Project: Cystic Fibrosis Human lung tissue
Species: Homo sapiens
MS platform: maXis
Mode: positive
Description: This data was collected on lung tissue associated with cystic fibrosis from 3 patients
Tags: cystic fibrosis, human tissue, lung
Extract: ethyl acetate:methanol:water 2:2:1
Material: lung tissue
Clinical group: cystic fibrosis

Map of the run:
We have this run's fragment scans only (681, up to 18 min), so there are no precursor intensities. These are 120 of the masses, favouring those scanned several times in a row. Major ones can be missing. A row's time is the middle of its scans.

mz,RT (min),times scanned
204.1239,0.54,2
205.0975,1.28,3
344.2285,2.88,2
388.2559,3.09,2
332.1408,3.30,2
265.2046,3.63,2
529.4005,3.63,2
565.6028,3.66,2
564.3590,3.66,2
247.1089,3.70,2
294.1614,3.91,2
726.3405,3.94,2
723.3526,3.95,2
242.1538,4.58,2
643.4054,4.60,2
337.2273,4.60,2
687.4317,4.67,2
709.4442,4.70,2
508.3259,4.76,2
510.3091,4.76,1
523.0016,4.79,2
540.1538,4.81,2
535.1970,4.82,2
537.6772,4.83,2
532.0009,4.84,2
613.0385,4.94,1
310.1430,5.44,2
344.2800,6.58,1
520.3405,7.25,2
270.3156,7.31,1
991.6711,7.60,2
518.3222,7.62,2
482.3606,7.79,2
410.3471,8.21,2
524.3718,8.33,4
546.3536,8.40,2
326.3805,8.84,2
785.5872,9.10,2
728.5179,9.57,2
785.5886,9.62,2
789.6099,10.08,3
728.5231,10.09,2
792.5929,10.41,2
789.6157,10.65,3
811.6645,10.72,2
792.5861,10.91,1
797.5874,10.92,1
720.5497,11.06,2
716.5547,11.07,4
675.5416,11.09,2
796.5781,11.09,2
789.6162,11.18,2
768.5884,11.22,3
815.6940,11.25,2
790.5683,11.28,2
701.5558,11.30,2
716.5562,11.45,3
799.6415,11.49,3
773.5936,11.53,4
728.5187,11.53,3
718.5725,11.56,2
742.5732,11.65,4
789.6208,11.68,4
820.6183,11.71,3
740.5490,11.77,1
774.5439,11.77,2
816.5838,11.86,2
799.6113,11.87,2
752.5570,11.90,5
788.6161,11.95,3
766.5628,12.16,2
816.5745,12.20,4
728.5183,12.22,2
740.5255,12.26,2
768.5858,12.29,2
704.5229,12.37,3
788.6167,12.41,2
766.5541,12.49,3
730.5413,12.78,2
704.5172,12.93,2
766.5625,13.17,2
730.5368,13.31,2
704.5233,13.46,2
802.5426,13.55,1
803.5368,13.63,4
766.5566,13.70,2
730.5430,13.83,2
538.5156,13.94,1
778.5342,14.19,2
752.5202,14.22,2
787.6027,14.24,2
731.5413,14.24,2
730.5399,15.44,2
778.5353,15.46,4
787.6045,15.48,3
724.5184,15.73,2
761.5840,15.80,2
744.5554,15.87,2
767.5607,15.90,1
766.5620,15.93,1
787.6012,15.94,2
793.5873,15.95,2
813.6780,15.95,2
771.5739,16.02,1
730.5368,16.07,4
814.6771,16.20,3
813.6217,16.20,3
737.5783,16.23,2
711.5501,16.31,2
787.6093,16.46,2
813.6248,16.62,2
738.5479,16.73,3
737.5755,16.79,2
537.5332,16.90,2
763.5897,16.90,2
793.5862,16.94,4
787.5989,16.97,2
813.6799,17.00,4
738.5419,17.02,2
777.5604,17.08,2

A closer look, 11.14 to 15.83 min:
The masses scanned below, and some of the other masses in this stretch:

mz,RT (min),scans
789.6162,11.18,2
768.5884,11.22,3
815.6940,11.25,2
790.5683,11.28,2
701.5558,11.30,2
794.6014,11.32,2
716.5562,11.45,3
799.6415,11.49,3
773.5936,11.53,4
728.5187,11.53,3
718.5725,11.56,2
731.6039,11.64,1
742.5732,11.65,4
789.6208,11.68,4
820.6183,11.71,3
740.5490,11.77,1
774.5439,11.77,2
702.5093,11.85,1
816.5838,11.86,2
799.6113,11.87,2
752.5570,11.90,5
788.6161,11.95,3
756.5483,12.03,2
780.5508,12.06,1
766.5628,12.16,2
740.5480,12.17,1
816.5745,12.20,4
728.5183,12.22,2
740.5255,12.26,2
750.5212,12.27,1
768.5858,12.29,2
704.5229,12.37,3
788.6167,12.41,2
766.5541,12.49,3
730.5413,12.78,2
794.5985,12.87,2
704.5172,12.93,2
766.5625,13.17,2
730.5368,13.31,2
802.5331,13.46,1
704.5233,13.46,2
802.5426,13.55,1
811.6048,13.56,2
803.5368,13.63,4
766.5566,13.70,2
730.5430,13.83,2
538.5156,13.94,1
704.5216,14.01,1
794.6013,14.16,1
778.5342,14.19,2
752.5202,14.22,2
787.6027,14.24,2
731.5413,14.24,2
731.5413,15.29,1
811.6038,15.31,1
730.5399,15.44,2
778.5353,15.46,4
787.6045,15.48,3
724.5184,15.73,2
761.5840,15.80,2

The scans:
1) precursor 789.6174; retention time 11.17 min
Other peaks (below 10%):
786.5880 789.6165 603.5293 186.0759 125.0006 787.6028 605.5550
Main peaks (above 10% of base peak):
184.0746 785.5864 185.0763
Probably PC 36:1, C44H86NO8P, as [M+H]+. What was isolated is the M+1 isotope of that ion. Confidence 0.78.

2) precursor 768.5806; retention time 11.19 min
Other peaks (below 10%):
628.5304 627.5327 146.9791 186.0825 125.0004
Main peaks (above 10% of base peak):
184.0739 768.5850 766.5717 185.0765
Lipid PC O-36:4 (C44H82NO7P, [M+H]+); chains and positions are not fixed. Confidence 0.90.
Peak formulas, by exact mass: 628.5304 = C40H70NO4+; 768.5850 = precursor

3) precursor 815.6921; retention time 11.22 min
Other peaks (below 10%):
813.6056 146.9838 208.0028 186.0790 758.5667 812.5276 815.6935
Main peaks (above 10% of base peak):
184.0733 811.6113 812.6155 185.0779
Likely formula C47H95N2O6P ([M+H]+, ion C47H96N2O6P+). This scan alone may not settle the call. Confidence 0.83.
Peak formulas, by exact mass: 146.9838 = C4H4O4P+; 815.6935 = precursor

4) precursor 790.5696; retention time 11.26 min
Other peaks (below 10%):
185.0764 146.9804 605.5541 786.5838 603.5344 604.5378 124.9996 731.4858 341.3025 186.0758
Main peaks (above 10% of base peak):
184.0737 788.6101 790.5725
Elutes with scan 2, and the two masses fit one molecule, C44H82NO7P, as [M+H]+ there and [M+Na]+ here. That would make the ion C44H82NNaO7P+.
Peak formulas, by exact mass: 146.9804 = C2H5NaO4P+; 790.5725 = precursor

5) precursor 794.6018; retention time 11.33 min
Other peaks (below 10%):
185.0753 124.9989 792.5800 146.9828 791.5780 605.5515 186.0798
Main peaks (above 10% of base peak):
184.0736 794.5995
Tentative composition C46H85NO7P+. Confidence 0.63.
Peak formulas, by exact mass: 146.9828 = C4H4O4P+; 794.5995 = precursor

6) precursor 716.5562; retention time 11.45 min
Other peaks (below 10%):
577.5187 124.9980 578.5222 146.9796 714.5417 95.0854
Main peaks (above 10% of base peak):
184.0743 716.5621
Likely formula C40H78NO7P ([M+H]+, ion C40H79NO7P+). Confidence 0.85.
Peak formulas, by exact mass: 577.5187 = C37H69O4+ (loss of C3H10NO3P); 716.5621 = precursor

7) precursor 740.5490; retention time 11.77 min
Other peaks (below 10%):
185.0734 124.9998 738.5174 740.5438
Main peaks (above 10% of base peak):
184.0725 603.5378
Tentative composition C40H80NNaO7P+. This ion alone may not settle the call. Confidence 0.81.

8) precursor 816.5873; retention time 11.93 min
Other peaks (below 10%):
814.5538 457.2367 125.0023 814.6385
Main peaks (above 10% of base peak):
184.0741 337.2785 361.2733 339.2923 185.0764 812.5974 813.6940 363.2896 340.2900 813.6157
Tentative composition C46H84NNaO7P+. This ion alone may not settle the call. Confidence 0.68.

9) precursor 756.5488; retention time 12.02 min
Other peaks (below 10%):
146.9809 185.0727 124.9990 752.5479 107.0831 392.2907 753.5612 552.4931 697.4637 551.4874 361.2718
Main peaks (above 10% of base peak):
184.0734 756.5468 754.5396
Likely formula C42H78NO8P ([M+H]+, ion C42H79NO8P+). This scan alone may not settle the call. Confidence 0.86.

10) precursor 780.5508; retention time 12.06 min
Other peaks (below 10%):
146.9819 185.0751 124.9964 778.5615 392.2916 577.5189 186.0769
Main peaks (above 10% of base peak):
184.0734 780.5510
Tentative composition C44H79NO8P+. This scan alone may not settle the call. Confidence 0.72.

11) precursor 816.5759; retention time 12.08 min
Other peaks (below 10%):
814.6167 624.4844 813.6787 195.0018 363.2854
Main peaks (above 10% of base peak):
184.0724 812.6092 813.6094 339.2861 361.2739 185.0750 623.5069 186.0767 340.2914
Tentative composition C44H83NO10P+. This scan alone may not settle the call. Confidence 0.83.
Peak formulas, by exact mass: 339.2861 = C21H39O3+; 361.2739 = C23H37O3+; 363.2854 = C23H39O3+; 624.4844 = C36H66NO7+ (loss of C8H17O3P)

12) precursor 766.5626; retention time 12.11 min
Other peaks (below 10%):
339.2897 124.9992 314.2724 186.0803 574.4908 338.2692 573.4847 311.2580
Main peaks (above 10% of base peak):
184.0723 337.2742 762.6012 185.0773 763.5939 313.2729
Tentative composition C40H81NO10P+. This scan alone may not settle the call. Confidence 0.72.
Peak formulas, by exact mass: 311.2580 = C19H35O3+; 313.2729 = C19H37O3+; 337.2742 = C21H37O3+; 338.2692 = C20H36NO3+; 339.2897 = C21H39O3+; 574.4908 = C33H69NO4P+ (loss of C7H12O6)

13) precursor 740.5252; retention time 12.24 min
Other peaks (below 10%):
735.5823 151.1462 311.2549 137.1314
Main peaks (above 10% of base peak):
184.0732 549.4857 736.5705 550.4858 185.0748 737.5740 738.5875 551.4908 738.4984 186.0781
Tentative composition C41H75NO8P+. This scan alone may not settle the call. Confidence 0.74.
Peak formulas, by exact mass: 137.1314 = C10H17+; 151.1462 = C11H19+; 311.2549 = C19H35O3+; 549.4857 = C35H65O4+ (loss of C6H10NO4P); 550.4858 = C34H64NO4+ (loss of C7H11O4P)

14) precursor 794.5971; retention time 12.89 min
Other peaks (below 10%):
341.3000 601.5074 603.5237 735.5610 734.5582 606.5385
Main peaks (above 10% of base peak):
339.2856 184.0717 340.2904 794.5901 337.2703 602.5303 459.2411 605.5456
Tentative composition C46H85NO7P+. This scan alone may not settle the call. Confidence 0.73.
Peak formulas, by exact mass: 337.2703 = C21H37O3+; 339.2856 = C21H39O3+; 735.5610 = C44H80O6P+ (loss of C2H5NO)

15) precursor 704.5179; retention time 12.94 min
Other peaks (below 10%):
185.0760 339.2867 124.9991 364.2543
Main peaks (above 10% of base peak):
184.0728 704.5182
Likely formula C38H74NO8P ([M+H]+, ion C38H75NO8P+). Confidence 0.79.
Peak formulas, by exact mass: 339.2867 = C21H39O3+; 704.5182 = precursor

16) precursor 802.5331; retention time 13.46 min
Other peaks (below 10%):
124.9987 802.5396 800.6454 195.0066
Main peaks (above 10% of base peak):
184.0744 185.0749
Likely formula C46H76NO8P ([M+H]+, ion C46H77NO8P+). This scan alone may not settle the call. Confidence 0.73.

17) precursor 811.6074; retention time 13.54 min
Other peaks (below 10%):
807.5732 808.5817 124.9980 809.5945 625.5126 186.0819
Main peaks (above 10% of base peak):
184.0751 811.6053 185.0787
Tentatively the lipid PC 38:4 (C46H84NO8P, [M+H]+). What was isolated is the M+1 isotope of that ion. Confidence 0.62.

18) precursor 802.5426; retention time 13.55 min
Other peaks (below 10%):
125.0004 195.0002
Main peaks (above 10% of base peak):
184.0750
Tentative composition C44H78NNaO8P+. This ion alone may not settle the call. Confidence 0.89.

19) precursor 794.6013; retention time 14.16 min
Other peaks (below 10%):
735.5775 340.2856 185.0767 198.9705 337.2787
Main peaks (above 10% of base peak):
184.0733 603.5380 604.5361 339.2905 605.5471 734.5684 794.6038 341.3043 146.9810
Tentatively the lipid PC O-38:5 (C46H84NO7P, [M+H]+). This scan alone may not settle the call. Confidence 0.59.
Peak formulas, by exact mass: 339.2905 = C21H39O3+; 340.2856 = C20H38NO3+; 341.3043 = C21H41O3+; 603.5380 = C39H71O4+ (loss of C7H14NO3P); 794.6038 = precursor

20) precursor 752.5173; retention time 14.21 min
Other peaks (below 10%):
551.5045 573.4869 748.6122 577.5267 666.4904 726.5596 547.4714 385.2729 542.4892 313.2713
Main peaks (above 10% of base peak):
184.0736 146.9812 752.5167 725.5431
Tentative composition C42H75NO8P+. This scan alone may not settle the call. Confidence 0.66.
Peak formulas, by exact mass: 547.4714 = C35H63O4+; 551.5045 = C35H67O4+; 573.4869 = C37H65O4+ (loss of C5H10NO4P); 752.5167 = precursor

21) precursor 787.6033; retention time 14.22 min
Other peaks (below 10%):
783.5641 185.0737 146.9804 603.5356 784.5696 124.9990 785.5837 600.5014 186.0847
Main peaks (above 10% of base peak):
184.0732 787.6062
Tentative composition C44H85NO8P+. What was isolated is the M+1 isotope of that ion. Confidence 0.83.

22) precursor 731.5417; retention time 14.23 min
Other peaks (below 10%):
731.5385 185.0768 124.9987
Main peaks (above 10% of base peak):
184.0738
Probably PC 32:2, C40H76NO8P, as [M+H]+. What was isolated is the M+1 isotope of that ion. Confidence 0.76.

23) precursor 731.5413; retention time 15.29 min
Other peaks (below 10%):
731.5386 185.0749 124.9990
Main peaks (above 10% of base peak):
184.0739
Tentative composition C39H76N2O8P+.

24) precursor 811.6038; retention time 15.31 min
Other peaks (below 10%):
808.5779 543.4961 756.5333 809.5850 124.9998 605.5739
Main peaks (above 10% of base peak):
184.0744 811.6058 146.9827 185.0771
Probably PC 38:4, C46H84NO8P, as [M+H]+. What was isolated is the M+1 isotope of that ion. Confidence 0.85.

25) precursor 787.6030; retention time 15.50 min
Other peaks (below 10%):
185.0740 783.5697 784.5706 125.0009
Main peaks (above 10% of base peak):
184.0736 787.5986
Tentative composition C44H85NO8P+. What was isolated is the M+1 isotope of that ion. Confidence 0.86.

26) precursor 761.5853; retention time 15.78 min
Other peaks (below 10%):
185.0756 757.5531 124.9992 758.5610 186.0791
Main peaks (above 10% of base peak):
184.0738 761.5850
Probably PC 34:1, C42H82NO8P, as [M+H]+. What was isolated is the M+1 isotope of that ion. Confidence 0.74.

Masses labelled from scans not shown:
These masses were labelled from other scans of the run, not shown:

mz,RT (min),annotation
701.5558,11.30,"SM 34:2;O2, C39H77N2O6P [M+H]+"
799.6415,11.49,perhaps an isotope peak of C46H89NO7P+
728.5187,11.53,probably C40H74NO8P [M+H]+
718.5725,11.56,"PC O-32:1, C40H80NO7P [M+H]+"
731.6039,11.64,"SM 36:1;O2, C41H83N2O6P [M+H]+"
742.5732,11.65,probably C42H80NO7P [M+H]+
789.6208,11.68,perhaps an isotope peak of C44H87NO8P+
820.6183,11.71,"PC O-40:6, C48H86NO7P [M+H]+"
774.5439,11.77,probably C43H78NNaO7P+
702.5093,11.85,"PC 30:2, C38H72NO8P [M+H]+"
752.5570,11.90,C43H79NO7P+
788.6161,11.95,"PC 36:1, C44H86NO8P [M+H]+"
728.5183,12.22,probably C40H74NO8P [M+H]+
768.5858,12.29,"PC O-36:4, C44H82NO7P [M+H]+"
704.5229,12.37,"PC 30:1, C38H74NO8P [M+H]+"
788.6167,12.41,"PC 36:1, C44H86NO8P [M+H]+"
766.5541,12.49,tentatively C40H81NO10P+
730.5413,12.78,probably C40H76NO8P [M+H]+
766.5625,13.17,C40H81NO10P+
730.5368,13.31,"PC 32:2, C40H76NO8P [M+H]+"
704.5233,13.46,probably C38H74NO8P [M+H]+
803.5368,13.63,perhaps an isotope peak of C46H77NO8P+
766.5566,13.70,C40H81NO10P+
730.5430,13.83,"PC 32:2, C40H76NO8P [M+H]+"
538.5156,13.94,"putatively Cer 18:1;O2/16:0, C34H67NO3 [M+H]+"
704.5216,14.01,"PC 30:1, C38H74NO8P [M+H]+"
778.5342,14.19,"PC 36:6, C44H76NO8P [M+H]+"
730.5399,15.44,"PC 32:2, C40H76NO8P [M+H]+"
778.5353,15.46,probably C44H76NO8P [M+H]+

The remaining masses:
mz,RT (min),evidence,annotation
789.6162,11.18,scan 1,perhaps an isotope peak of C44H87NO8P+
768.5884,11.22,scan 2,"PC O-36:4, C44H82NO7P [M+H]+"
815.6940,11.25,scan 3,probably C47H95N2O6P [M+H]+
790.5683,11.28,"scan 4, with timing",probably [M+Na]+ of the molecule that gives 768.5884 (PC O-36:4)
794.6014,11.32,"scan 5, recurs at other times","tentatively C46H85NO7P+ (perhaps background, or a peak's tail)"
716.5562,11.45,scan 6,probably C40H78NO7P [M+H]+
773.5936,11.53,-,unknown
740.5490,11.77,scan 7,tentatively C40H80NNaO7P+
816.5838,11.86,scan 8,tentatively C46H84NNaO7P+
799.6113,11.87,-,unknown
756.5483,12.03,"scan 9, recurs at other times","probably C42H78NO8P [M+H]+ (perhaps background, or a peak's tail)"
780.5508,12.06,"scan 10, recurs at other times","tentatively C44H79NO8P+ (perhaps background, or a peak's tail)"
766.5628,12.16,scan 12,tentatively C40H81NO10P+
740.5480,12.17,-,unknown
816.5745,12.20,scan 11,tentatively C44H83NO10P+
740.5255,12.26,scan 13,tentatively C41H75NO8P+
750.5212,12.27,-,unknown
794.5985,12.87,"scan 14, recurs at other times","tentatively C46H85NO7P+ (perhaps background, or a peak's tail)"
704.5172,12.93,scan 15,probably C38H74NO8P [M+H]+
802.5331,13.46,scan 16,probably C46H76NO8P [M+H]+
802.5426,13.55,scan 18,tentatively C44H78NNaO8P+
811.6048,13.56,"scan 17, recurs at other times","perhaps an isotope peak of C46H85NO8P+ (perhaps background, or a peak's tail)"
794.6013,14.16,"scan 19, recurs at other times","tentatively PC O-38:5, C46H84NO7P [M+H]+ (perhaps background, or a peak's tail)"
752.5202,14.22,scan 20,tentatively C42H75NO8P+
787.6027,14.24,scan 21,perhaps an isotope peak of C44H85NO8P+
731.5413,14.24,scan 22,perhaps an isotope peak of C40H77NO8P+
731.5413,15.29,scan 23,tentatively C39H76N2O8P+
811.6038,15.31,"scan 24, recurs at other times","perhaps an isotope peak of C46H85NO8P+ (perhaps background, or a peak's tail)"
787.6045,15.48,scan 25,perhaps an isotope peak of C44H85NO8P+
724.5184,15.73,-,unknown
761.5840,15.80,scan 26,perhaps an isotope peak of C42H83NO8P+

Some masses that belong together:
- At 11.22 min, 2 masses probably come from one molecule, PC O-36:4 (C44H82NO7P): 768.5884 [M+H]+ and 790.5683 [M+Na]+.